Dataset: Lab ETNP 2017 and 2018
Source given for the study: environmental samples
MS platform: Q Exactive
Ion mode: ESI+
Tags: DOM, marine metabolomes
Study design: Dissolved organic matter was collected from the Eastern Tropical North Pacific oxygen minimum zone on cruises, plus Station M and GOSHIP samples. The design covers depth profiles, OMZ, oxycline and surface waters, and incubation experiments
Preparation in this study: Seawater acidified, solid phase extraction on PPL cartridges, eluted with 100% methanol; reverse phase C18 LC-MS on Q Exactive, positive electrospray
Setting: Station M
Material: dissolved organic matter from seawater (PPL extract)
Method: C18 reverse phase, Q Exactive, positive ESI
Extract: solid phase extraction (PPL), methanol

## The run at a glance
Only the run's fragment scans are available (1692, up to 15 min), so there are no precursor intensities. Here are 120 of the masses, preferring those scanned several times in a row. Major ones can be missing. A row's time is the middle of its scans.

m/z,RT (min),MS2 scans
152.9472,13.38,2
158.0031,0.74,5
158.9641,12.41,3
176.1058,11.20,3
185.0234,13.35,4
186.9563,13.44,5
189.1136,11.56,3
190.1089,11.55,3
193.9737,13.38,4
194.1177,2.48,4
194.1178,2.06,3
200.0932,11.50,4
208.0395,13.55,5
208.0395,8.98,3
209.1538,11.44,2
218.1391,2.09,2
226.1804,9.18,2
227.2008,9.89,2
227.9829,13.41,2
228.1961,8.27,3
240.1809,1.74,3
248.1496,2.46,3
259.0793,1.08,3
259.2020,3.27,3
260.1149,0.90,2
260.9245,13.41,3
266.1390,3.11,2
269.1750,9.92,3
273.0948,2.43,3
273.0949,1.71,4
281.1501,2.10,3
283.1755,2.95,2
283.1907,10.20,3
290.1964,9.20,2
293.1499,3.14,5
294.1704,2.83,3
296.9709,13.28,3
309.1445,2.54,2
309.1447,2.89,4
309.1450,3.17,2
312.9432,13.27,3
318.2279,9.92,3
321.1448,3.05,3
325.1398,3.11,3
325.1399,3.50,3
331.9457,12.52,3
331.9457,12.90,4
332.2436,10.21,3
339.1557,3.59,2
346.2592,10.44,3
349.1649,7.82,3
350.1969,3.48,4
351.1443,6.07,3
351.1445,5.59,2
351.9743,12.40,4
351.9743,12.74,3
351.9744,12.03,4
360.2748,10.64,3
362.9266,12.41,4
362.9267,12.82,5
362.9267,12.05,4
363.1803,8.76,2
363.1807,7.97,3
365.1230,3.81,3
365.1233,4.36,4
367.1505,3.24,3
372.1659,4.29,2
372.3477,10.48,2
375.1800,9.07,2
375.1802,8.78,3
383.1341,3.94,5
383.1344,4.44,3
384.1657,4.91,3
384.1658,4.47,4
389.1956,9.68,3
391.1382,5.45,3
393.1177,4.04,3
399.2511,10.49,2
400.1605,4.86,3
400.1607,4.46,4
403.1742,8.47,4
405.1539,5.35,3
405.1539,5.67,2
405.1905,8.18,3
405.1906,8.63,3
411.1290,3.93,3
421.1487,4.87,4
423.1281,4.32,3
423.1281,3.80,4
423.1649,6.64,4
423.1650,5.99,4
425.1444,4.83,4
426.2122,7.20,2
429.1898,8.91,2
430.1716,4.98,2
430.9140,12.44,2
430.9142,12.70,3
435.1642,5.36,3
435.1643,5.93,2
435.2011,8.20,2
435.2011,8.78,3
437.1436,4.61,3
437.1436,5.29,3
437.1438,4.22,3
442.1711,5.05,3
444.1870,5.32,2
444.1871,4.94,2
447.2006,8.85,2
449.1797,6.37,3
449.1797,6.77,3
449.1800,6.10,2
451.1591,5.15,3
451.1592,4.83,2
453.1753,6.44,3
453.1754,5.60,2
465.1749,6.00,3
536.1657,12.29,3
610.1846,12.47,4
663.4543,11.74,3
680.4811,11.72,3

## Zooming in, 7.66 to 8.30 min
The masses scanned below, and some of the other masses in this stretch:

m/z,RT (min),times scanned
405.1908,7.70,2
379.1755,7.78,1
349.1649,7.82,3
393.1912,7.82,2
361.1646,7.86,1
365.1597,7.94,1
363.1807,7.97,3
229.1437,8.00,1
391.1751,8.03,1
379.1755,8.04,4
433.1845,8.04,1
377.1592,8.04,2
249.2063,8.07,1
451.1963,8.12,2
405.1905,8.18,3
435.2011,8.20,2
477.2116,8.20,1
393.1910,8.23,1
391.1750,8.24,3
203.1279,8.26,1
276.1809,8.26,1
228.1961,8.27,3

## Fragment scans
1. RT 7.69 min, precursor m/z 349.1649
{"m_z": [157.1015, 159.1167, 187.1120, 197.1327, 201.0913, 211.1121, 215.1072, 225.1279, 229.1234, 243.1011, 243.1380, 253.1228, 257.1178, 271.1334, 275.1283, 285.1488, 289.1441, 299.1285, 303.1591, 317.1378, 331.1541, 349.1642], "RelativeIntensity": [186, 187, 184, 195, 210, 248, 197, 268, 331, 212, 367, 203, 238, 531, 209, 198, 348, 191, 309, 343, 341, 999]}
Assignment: Likely formula C19H24O6 ([M+H]+, ion C19H25O6+).
Assigned peaks: 349.1642 = precursor | 331.1541 = C19H23O5+ | 317.1378 = C18H21O5+ | 303.1591 = C18H23O4+ | 299.1285 = C18H19O4+ | 289.1441 = C17H21O4+ | 285.1488 = C18H21O3+ | 275.1283 = C16H19O4+ | 271.1334 = C17H19O3+ | 257.1178 = C16H17O3+ | 253.1228 = C17H17O2+ | 243.1380 = C16H19O2+ | 243.1011 = C15H15O3+ | 229.1234 = C15H17O2+ | 225.1279 = C16H17O+ | 215.1072 = C14H15O2+ | 211.1121 = C15H15O+ | 201.0913 = C13H13O2+ | 197.1327 = C15H17+ | 187.1120 = C13H15O+ | 159.1167 = C12H15+ | 157.1015 = C12H13+

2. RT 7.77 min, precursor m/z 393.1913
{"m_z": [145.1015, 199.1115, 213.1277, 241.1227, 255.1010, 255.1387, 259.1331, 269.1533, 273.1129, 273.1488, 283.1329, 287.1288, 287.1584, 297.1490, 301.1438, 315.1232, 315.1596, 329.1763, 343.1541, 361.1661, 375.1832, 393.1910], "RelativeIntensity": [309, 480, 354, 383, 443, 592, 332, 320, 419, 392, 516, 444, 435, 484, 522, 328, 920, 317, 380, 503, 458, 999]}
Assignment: Likely formula C21H28O7 ([M+H]+, ion C21H29O7+).
Assigned peaks: 393.1910 = precursor | 361.1661 = C20H25O6+ | 343.1541 = C20H23O5+ | 329.1763 = C20H25O4+ | 315.1596 = C19H23O4+ | 315.1232 = C18H19O5+ | 301.1438 = C18H21O4+ | 297.1490 = C19H21O3+ | 287.1288 = C17H19O4+ | 283.1329 = C18H19O3+ | 273.1488 = C17H21O3+ | 273.1129 = C16H17O4+ | 269.1533 = C18H21O2+ | 259.1331 = C16H19O3+ | 255.1387 = C17H19O2+ | 241.1227 = C16H17O2+ | 213.1277 = C15H17O+ | 199.1115 = C14H15O+ | 145.1015 = C11H13+

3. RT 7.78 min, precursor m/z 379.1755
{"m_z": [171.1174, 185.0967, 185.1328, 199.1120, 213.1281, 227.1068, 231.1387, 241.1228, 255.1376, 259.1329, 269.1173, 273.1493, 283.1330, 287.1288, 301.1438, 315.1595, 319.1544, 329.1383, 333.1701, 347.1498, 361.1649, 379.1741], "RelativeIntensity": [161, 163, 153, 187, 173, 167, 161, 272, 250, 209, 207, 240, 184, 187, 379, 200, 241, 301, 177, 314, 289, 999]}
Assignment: Likely formula C20H26O7 ([M+H]+, ion C20H27O7+).
Assigned peaks: 379.1741 = precursor | 361.1649 = C20H25O6+ | 347.1498 = C19H23O6+ | 333.1701 = C19H25O5+ | 329.1383 = C19H21O5+ | 319.1544 = C18H23O5+ | 315.1595 = C19H23O4+ | 301.1438 = C18H21O4+ | 287.1288 = C17H19O4+ | 283.1330 = C18H19O3+ | 273.1493 = C17H21O3+ | 269.1173 = C17H17O3+ | 259.1329 = C16H19O3+ | 255.1376 = C17H19O2+ | 241.1228 = C16H17O2+ | 231.1387 = C15H19O2+ | 227.1068 = C15H15O2+ | 213.1281 = C15H17O+ | 199.1120 = C14H15O+ | 185.1328 = C14H17+ | 185.0967 = C13H13O+ | 171.1174 = C13H15+

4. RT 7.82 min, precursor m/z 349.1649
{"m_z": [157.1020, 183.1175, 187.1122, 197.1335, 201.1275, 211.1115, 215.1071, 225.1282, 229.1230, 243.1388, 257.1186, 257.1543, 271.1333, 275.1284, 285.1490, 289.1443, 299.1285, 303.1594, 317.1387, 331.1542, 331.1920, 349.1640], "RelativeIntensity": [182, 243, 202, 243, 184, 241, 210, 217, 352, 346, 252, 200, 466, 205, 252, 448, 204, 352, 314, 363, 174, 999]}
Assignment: The ion is C19H25O6+.
Assigned peaks: 349.1640 = precursor | 331.1542 = C19H23O5+ | 317.1387 = C18H21O5+ | 303.1594 = C18H23O4+ | 299.1285 = C18H19O4+ | 289.1443 = C17H21O4+ | 285.1490 = C18H21O3+ | 275.1284 = C16H19O4+ | 271.1333 = C17H19O3+ | 257.1543 = C17H21O2+ | 257.1186 = C16H17O3+ | 243.1388 = C16H19O2+ | 229.1230 = C15H17O2+ | 225.1282 = C16H17O+ | 215.1071 = C14H15O2+ | 211.1115 = C15H15O+ | 201.1275 = C14H17O+ | 197.1335 = C15H17+ | 187.1122 = C13H15O+ | 183.1175 = C14H15+ | 157.1020 = C12H13+

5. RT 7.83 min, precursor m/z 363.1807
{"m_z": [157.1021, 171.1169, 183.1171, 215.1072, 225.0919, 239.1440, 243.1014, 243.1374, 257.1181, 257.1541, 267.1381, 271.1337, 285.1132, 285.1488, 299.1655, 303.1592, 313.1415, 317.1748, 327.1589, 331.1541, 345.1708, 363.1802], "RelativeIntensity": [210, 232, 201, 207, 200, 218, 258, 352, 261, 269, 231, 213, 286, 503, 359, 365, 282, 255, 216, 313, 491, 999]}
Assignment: Likely formula C20H26O6 ([M+H]+, ion C20H27O6+).
Assigned peaks: 363.1802 = precursor | 345.1708 = C20H25O5+ | 331.1541 = C19H23O5+ | 327.1589 = C20H23O4+ | 317.1748 = C19H25O4+ | 303.1592 = C18H23O4+ | 299.1655 = C19H23O3+ | 285.1488 = C18H21O3+ | 285.1132 = C17H17O4+ | 271.1337 = C17H19O3+ | 267.1381 = C18H19O2+ | 257.1541 = C17H21O2+ | 257.1181 = C16H17O3+ | 243.1374 = C16H19O2+ | 243.1014 = C15H15O3+ | 239.1440 = C17H19O+ | 215.1072 = C14H15O2+ | 183.1171 = C14H15+ | 171.1169 = C13H15+ | 157.1021 = C12H13+

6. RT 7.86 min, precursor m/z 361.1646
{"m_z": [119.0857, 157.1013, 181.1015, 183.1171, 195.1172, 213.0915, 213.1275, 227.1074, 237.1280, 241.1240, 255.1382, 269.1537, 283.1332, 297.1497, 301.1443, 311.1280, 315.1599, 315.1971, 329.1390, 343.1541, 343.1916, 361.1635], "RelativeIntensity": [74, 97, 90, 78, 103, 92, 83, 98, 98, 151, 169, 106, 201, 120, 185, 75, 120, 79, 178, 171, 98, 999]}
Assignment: The ion is C20H25O6+.
Assigned peaks: 361.1635 = precursor | 343.1541 = C20H23O5+ | 329.1390 = C19H21O5+ | 315.1599 = C19H23O4+ | 311.1280 = C19H19O4+ | 301.1443 = C18H21O4+ | 297.1497 = C19H21O3+ | 283.1332 = C18H19O3+ | 269.1537 = C18H21O2+ | 255.1382 = C17H19O2+ | 237.1280 = C17H17O+ | 227.1074 = C15H15O2+ | 213.1275 = C15H17O+ | 213.0915 = C14H13O2+ | 195.1172 = C15H15+ | 183.1171 = C14H15+ | 181.1015 = C14H13+ | 157.1013 = C12H13+ | 119.0857 = C9H11+

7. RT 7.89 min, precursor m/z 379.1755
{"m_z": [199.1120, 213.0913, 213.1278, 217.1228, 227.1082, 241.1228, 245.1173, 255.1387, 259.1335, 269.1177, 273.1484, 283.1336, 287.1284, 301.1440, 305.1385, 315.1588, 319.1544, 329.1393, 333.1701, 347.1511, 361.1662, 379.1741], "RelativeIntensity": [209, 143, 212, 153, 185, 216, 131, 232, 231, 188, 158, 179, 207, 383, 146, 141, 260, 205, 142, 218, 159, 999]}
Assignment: Likely formula C20H26O7 ([M+H]+, ion C20H27O7+).
Structure candidates for C20H26O7 [M+H]+, most likely first: COC(=O)CC1OC(=O)C=C2C3(C)CCCC(C)(C(C)=O)C3C(O)C3OC213 (10%) | COC1C2OC(=O)C(C2C(C)C)C2C3OC3C3(CC(C(C)=O)C(=O)O3)C12C (in silico) (3%) | none of these (87%)
Assigned peaks: 379.1741 = precursor | 361.1662 = C20H25O6+ | 333.1701 = C19H25O5+ | 329.1393 = C19H21O5+ | 319.1544 = C18H23O5+ | 315.1588 = C19H23O4+ | 305.1385 = C17H21O5+ | 301.1440 = C18H21O4+ | 287.1284 = C17H19O4+ | 283.1336 = C18H19O3+ | 273.1484 = C17H21O3+ | 269.1177 = C17H17O3+ | 259.1335 = C16H19O3+ | 255.1387 = C17H19O2+ | 245.1173 = C15H17O3+ | 241.1228 = C16H17O2+ | 217.1228 = C14H17O2+ | 213.1278 = C15H17O+ | 213.0913 = C14H13O2+ | 199.1120 = C14H15O+

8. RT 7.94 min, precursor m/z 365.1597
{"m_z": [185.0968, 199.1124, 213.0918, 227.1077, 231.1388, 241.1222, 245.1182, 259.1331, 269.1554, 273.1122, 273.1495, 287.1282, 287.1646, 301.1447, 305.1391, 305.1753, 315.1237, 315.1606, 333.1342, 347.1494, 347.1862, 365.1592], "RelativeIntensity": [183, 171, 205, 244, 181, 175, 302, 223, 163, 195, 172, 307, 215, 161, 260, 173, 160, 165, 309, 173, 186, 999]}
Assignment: Likely formula C19H24O7 ([M+H]+, ion C19H25O7+).
Assigned peaks: 365.1592 = precursor | 347.1494 = C19H23O6+ | 333.1342 = C18H21O6+ | 315.1237 = C18H19O5+ | 305.1391 = C17H21O5+ | 301.1447 = C18H21O4+ | 287.1646 = C18H23O3+ | 287.1282 = C17H19O4+ | 273.1495 = C17H21O3+ | 273.1122 = C16H17O4+ | 259.1331 = C16H19O3+ | 245.1182 = C15H17O3+ | 241.1222 = C16H17O2+ | 231.1388 = C15H19O2+ | 227.1077 = C15H15O2+ | 213.0918 = C14H13O2+ | 199.1124 = C14H15O+ | 185.0968 = C13H13O+

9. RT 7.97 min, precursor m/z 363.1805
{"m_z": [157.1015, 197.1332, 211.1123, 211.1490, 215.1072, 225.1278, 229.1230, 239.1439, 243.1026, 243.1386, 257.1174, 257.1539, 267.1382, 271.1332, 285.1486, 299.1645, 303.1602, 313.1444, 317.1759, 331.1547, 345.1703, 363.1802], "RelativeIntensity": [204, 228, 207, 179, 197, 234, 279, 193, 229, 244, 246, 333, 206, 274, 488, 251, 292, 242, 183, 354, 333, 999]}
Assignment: The ion is C20H27O6+.
Assigned peaks: 363.1802 = precursor | 345.1703 = C20H25O5+ | 331.1547 = C19H23O5+ | 317.1759 = C19H25O4+ | 313.1444 = C19H21O4+ | 303.1602 = C18H23O4+ | 299.1645 = C19H23O3+ | 285.1486 = C18H21O3+ | 271.1332 = C17H19O3+ | 267.1382 = C18H19O2+ | 257.1539 = C17H21O2+ | 257.1174 = C16H17O3+ | 243.1386 = C16H19O2+ | 243.1026 = C15H15O3+ | 239.1439 = C17H19O+ | 229.1230 = C15H17O2+ | 225.1278 = C16H17O+ | 215.1072 = C14H15O2+ | 211.1490 = C16H19+ | 211.1123 = C15H15O+ | 197.1332 = C15H17+ | 157.1015 = C12H13+

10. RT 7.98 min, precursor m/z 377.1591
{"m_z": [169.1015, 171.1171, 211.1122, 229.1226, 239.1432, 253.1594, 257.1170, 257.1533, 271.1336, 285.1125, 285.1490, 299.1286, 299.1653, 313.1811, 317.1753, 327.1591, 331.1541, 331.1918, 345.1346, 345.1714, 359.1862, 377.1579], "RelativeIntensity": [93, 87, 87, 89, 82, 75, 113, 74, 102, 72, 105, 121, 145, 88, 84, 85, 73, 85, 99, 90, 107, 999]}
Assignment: The ion is C20H25O7+.
Assigned peaks: 377.1579 = precursor | 345.1346 = C19H21O6+ | 331.1541 = C19H23O5+ | 299.1653 = C19H23O3+ | 299.1286 = C18H19O4+ | 285.1490 = C18H21O3+ | 285.1125 = C17H17O4+ | 271.1336 = C17H19O3+ | 257.1533 = C17H21O2+ | 257.1170 = C16H17O3+ | 253.1594 = C18H21O+ | 239.1432 = C17H19O+ | 229.1226 = C15H17O2+ | 211.1122 = C15H15O+ | 171.1171 = C13H15+ | 169.1015 = C13H13+

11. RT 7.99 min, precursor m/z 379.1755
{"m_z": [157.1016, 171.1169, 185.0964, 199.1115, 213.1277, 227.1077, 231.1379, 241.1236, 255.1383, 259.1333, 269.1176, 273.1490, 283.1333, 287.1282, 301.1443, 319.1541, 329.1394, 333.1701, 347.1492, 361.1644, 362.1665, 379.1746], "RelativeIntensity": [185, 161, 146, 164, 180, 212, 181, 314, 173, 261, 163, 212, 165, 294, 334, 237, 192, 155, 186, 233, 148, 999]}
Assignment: Likely formula C20H26O7 ([M+H]+, ion C20H27O7+).
Assigned peaks: 379.1746 = precursor | 361.1644 = C20H25O6+ | 347.1492 = C19H23O6+ | 333.1701 = C19H25O5+ | 329.1394 = C19H21O5+ | 319.1541 = C18H23O5+ | 301.1443 = C18H21O4+ | 287.1282 = C17H19O4+ | 283.1333 = C18H19O3+ | 273.1490 = C17H21O3+ | 269.1176 = C17H17O3+ | 259.1333 = C16H19O3+ | 255.1383 = C17H19O2+ | 241.1236 = C16H17O2+ | 231.1379 = C15H19O2+ | 227.1077 = C15H15O2+ | 213.1277 = C15H17O+ | 199.1115 = C14H15O+ | 185.0964 = C13H13O+ | 171.1169 = C13H15+ | 157.1016 = C12H13+

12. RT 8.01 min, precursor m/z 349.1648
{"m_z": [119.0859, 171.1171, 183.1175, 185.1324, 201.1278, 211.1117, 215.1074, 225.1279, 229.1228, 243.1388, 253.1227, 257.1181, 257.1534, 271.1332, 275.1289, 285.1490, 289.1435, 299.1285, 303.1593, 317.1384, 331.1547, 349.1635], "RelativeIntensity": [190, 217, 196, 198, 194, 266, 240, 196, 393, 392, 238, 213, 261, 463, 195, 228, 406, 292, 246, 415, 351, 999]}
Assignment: The ion is C19H25O6+.
Assigned peaks: 349.1635 = precursor | 331.1547 = C19H23O5+ | 317.1384 = C18H21O5+ | 303.1593 = C18H23O4+ | 299.1285 = C18H19O4+ | 289.1435 = C17H21O4+ | 285.1490 = C18H21O3+ | 275.1289 = C16H19O4+ | 271.1332 = C17H19O3+ | 257.1534 = C17H21O2+ | 257.1181 = C16H17O3+ | 253.1227 = C17H17O2+ | 243.1388 = C16H19O2+ | 229.1228 = C15H17O2+ | 225.1279 = C16H17O+ | 215.1074 = C14H15O2+ | 211.1117 = C15H15O+ | 201.1278 = C14H17O+ | 185.1324 = C14H17+ | 183.1175 = C14H15+ | 171.1171 = C13H15+ | 119.0859 = C9H11+

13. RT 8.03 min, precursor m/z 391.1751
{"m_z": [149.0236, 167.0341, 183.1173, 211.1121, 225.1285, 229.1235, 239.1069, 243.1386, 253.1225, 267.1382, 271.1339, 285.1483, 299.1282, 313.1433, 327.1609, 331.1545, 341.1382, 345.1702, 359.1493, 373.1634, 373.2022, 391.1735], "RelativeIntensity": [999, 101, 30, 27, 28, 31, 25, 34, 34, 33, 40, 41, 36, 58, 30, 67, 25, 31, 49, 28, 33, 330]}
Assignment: The ion is C21H27O7+.
Assigned peaks: 391.1735 = precursor | 359.1493 = C20H23O6+ | 331.1545 = C19H23O5+ | 313.1433 = C19H21O4+ | 285.1483 = C18H21O3+ | 271.1339 = C17H19O3+ | 167.0341 = C8H7O4+ | 149.0236 = C8H5O3+

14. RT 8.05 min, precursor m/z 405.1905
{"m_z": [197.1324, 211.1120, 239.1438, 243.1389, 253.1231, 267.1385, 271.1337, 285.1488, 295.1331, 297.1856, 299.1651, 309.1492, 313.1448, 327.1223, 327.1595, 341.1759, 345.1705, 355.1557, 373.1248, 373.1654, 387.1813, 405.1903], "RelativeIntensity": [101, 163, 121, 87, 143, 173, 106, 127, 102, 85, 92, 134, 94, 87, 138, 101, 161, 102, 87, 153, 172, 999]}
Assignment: Likely formula C22H28O7 ([M+H]+, ion C22H29O7+).
Assigned peaks: 405.1903 = precursor | 387.1813 = C22H27O6+ | 373.1654 = C21H25O6+ | 355.1557 = C21H23O5+ | 345.1705 = C20H25O5+ | 341.1759 = C21H25O4+ | 327.1595 = C20H23O4+ | 327.1223 = C19H19O5+ | 313.1448 = C19H21O4+ | 309.1492 = C20H21O3+ | 299.1651 = C19H23O3+ | 297.1856 = C20H25O2+ | 295.1331 = C19H19O3+ | 285.1488 = C18H21O3+ | 271.1337 = C17H19O3+ | 267.1385 = C18H19O2+ | 253.1231 = C17H17O2+ | 243.1389 = C16H19O2+ | 239.1438 = C17H19O+ | 211.1120 = C15H15O+ | 197.1324 = C15H17+

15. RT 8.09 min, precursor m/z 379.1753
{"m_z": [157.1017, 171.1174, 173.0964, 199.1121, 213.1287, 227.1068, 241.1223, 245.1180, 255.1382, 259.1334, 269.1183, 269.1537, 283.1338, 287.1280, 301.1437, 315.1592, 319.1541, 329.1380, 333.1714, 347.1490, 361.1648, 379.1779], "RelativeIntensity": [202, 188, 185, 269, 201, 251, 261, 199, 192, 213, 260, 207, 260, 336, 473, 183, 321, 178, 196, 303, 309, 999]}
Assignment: Likely formula C20H26O7 ([M+H]+, ion C20H27O7+).
Assigned peaks: 379.1779 = precursor | 361.1648 = C20H25O6+ | 347.1490 = C19H23O6+ | 329.1380 = C19H21O5+ | 319.1541 = C18H23O5+ | 315.1592 = C19H23O4+ | 301.1437 = C18H21O4+ | 287.1280 = C17H19O4+ | 283.1338 = C18H19O3+ | 269.1537 = C18H21O2+ | 269.1183 = C17H17O3+ | 259.1334 = C16H19O3+ | 255.1382 = C17H19O2+ | 245.1180 = C15H17O3+ | 241.1223 = C16H17O2+ | 227.1068 = C15H15O2+ | 213.1287 = C15H17O+ | 199.1121 = C14H15O+ | 173.0964 = C12H13O+ | 171.1174 = C13H15+ | 157.1017 = C12H13+

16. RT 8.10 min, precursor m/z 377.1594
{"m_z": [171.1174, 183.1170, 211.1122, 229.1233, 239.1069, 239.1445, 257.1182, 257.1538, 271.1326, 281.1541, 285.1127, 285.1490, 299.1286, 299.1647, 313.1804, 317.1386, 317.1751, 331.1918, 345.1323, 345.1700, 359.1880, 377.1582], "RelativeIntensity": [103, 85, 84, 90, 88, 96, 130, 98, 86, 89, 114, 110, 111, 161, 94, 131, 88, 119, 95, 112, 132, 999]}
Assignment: The ion is C20H25O7+.
Assigned peaks: 377.1582 = precursor | 317.1386 = C18H21O5+ | 299.1647 = C19H23O3+ | 299.1286 = C18H19O4+ | 285.1490 = C18H21O3+ | 285.1127 = C17H17O4+ | 281.1541 = C19H21O2+ | 271.1326 = C17H19O3+ | 257.1538 = C17H21O2+ | 257.1182 = C16H17O3+ | 239.1069 = C16H15O2+ | 229.1233 = C15H17O2+ | 211.1122 = C15H15O+ | 183.1170 = C14H15+ | 171.1174 = C13H15+

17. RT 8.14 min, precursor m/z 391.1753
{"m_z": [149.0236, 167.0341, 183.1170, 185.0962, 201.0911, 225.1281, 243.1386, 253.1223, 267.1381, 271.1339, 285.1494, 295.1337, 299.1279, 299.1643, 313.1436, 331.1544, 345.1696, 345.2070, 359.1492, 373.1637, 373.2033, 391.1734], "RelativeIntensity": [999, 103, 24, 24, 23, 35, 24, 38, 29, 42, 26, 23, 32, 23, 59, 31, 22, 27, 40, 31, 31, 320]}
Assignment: Likely formula C21H26O7 ([M+H]+, ion C21H27O7+).
Assigned peaks: 391.1734 = precursor | 359.1492 = C20H23O6+ | 313.1436 = C19H21O4+ | 271.1339 = C17H19O3+ | 167.0341 = C8H7O4+ | 149.0236 = C8H5O3+

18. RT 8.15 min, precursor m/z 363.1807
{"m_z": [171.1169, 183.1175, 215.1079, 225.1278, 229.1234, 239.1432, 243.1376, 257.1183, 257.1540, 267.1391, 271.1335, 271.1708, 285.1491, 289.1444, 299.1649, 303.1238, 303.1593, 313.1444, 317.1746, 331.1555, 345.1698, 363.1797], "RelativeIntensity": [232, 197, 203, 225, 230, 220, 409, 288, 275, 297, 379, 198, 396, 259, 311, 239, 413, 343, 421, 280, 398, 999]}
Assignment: Likely formula C20H26O6 ([M+H]+, ion C20H27O6+).
Assigned peaks: 363.1797 = precursor | 345.1698 = C20H25O5+ | 331.1555 = C19H23O5+ | 317.1746 = C19H25O4+ | 313.1444 = C19H21O4+ | 303.1593 = C18H23O4+ | 303.1238 = C17H19O5+ | 299.1649 = C19H23O3+ | 289.1444 = C17H21O4+ | 285.1491 = C18H21O3+ | 271.1335 = C17H19O3+ | 267.1391 = C18H19O2+ | 257.1540 = C17H21O2+ | 257.1183 = C16H17O3+ | 243.1376 = C16H19O2+ | 239.1432 = C17H19O+ | 229.1234 = C15H17O2+ | 225.1278 = C16H17O+ | 215.1079 = C14H15O2+ | 183.1175 = C14H15+ | 171.1169 = C13H15+

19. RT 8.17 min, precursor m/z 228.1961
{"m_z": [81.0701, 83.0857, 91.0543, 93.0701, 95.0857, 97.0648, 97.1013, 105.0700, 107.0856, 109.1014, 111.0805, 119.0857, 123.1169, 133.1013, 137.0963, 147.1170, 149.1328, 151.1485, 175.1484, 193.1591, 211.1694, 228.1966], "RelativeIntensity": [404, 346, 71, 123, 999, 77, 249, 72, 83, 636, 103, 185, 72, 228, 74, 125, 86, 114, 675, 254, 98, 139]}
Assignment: The ion is C13H26NO2+. Likely class: Fatty Acyls.
Assigned peaks: 228.1966 = precursor | 211.1694 = C13H23O2+ | 193.1591 = C13H21O+ | 175.1484 = C13H19+ | 151.1485 = C11H19+ | 149.1328 = C11H17+ | 147.1170 = C11H15+ | 133.1013 = C10H13+ | 123.1169 = C9H15+ | 119.0857 = C9H11+ | 111.0805 = C7H11O+ | 109.1014 = C8H13+ | 107.0856 = C8H11+ | 105.0700 = C8H9+ | 97.1013 = C7H13+ | 97.0648 = C6H9O+ | 95.0857 = C7H11+ | 93.0701 = C7H9+ | 91.0543 = C7H7+ | 83.0857 = C6H11+ | 81.0701 = C6H9+

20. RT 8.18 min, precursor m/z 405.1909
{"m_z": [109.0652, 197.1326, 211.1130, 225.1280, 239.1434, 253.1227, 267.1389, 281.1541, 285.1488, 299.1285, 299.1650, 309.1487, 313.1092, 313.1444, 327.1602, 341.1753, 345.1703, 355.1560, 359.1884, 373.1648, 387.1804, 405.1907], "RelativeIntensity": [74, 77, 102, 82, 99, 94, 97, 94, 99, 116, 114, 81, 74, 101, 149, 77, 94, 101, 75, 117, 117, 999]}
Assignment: Likely formula C22H28O7 ([M+H]+, ion C22H29O7+).
Assigned peaks: 405.1907 = precursor | 387.1804 = C22H27O6+ | 373.1648 = C21H25O6+ | 345.1703 = C20H25O5+ | 341.1753 = C21H25O4+ | 327.1602 = C20H23O4+ | 313.1444 = C19H21O4+ | 309.1487 = C20H21O3+ | 299.1650 = C19H23O3+ | 299.1285 = C18H19O4+ | 285.1488 = C18H21O3+ | 281.1541 = C19H21O2+ | 267.1389 = C18H19O2+ | 253.1227 = C17H17O2+ | 239.1434 = C17H19O+ | 225.1280 = C16H17O+ | 211.1130 = C15H15O+ | 197.1326 = C15H17+ | 109.0652 = C7H9O+

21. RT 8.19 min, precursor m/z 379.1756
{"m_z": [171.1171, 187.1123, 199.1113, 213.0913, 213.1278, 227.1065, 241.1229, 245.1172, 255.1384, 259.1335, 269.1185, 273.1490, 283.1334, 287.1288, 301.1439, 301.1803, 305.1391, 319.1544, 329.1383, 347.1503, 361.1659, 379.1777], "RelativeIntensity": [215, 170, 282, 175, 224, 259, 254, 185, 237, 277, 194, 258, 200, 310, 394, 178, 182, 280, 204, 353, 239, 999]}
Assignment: Likely formula C20H26O7 ([M+H]+, ion C20H27O7+).
Assigned peaks: 379.1777 = precursor | 361.1659 = C20H25O6+ | 347.1503 = C19H23O6+ | 329.1383 = C19H21O5+ | 319.1544 = C18H23O5+ | 305.1391 = C17H21O5+ | 301.1803 = C19H25O3+ | 301.1439 = C18H21O4+ | 287.1288 = C17H19O4+ | 283.1334 = C18H19O3+ | 273.1490 = C17H21O3+ | 269.1185 = C17H17O3+ | 259.1335 = C16H19O3+ | 255.1384 = C17H19O2+ | 245.1172 = C15H17O3+ | 241.1229 = C16H17O2+ | 227.1065 = C15H15O2+ | 213.1278 = C15H17O+ | 213.0913 = C14H13O2+ | 199.1113 = C14H15O+ | 187.1123 = C13H15O+ | 171.1171 = C13H15+

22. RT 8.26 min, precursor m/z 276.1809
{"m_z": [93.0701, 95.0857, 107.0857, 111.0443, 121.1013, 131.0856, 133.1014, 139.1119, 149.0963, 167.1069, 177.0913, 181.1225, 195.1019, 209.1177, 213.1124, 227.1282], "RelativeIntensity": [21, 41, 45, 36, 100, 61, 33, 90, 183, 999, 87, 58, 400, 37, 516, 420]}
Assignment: Likely formula C13H22O5 ([M+NH4]+, ion C13H26NO5+).
Structure candidates for C13H22O5 [M+NH4]+, most likely first: dimethyl 4-oxoundecanedioate, COC(=O)CCCCCCC(=O)CCC(=O)OC (43%) | dimethyl 6-oxoundecanedioate, COC(=O)CCCCC(=O)CCCCC(=O)OC (9%) | dimethyl 5-oxoundecanedioate, COC(=O)CCCCCC(=O)CCCC(=O)OC (6%) | dimethyl 2-(4-oxobutyl)heptanedioate, COC(=O)CCCCC(CCCC=O)C(=O)OC (6%) | none of these (36%)
Assigned peaks: 227.1282 = C12H19O4+ | 213.1124 = C11H17O4+ | 195.1019 = C11H15O3+ | 181.1225 = C11H17O2+ | 177.0913 = C11H13O2+ | 167.1069 = C10H15O2+ | 149.0963 = C10H13O+ | 139.1119 = C9H15O+ | 131.0856 = C10H11+ | 121.1013 = C9H13+ | 107.0857 = C8H11+ | 95.0857 = C7H11+

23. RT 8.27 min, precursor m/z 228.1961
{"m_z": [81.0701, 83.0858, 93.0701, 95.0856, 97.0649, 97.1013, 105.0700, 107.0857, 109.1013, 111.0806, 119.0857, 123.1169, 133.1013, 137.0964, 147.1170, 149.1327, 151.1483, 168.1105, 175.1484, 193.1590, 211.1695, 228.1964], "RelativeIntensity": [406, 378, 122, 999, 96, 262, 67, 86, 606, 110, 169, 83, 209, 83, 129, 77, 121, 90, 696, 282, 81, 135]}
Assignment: The ion is C13H26NO2+. Likely class: Fatty Acyls.
Assigned peaks: 228.1964 = precursor | 211.1695 = C13H23O2+ | 193.1590 = C13H21O+ | 175.1484 = C13H19+ | 151.1483 = C11H19+ | 149.1327 = C11H17+ | 147.1170 = C11H15+ | 133.1013 = C10H13+ | 123.1169 = C9H15+ | 119.0857 = C9H11+ | 111.0806 = C7H11O+ | 109.1013 = C8H13+ | 107.0857 = C8H11+ | 105.0700 = C8H9+ | 97.1013 = C7H13+ | 97.0649 = C6H9O+ | 95.0856 = C7H11+ | 93.0701 = C7H9+ | 83.0858 = C6H11+ | 81.0701 = C6H9+

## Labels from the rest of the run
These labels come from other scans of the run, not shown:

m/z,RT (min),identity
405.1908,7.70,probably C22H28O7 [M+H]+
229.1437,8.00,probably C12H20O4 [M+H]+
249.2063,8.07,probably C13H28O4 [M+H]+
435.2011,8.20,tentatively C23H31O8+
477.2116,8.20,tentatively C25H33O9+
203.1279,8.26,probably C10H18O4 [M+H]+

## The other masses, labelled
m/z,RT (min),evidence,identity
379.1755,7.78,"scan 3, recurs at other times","probably C20H26O7 [M+H]+ (perhaps background, or a peak's tail)"
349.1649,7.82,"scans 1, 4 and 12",probably C19H24O6 [M+H]+
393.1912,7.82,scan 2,probably C21H28O7 [M+H]+
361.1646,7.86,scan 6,C20H25O6+
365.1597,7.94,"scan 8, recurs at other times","probably C19H24O7 [M+H]+ (perhaps background, or a peak's tail)"
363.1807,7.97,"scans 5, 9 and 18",probably C20H26O6 [M+H]+
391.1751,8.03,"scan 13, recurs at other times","C21H27O7+ (perhaps background, or a peak's tail)"
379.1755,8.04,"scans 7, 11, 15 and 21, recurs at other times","probably C20H26O7 [M+H]+ (perhaps background, or a peak's tail)"
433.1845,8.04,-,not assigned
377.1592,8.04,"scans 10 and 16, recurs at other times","C20H25O7+ (perhaps background, or a peak's tail)"
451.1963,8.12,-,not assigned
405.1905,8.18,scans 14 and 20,probably C22H28O7 [M+H]+
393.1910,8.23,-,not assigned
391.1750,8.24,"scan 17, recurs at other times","probably C21H26O7 [M+H]+ (perhaps background, or a peak's tail)"
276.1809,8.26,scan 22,probably C13H22O5 [M+NH4]+
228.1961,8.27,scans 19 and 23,C13H26NO2+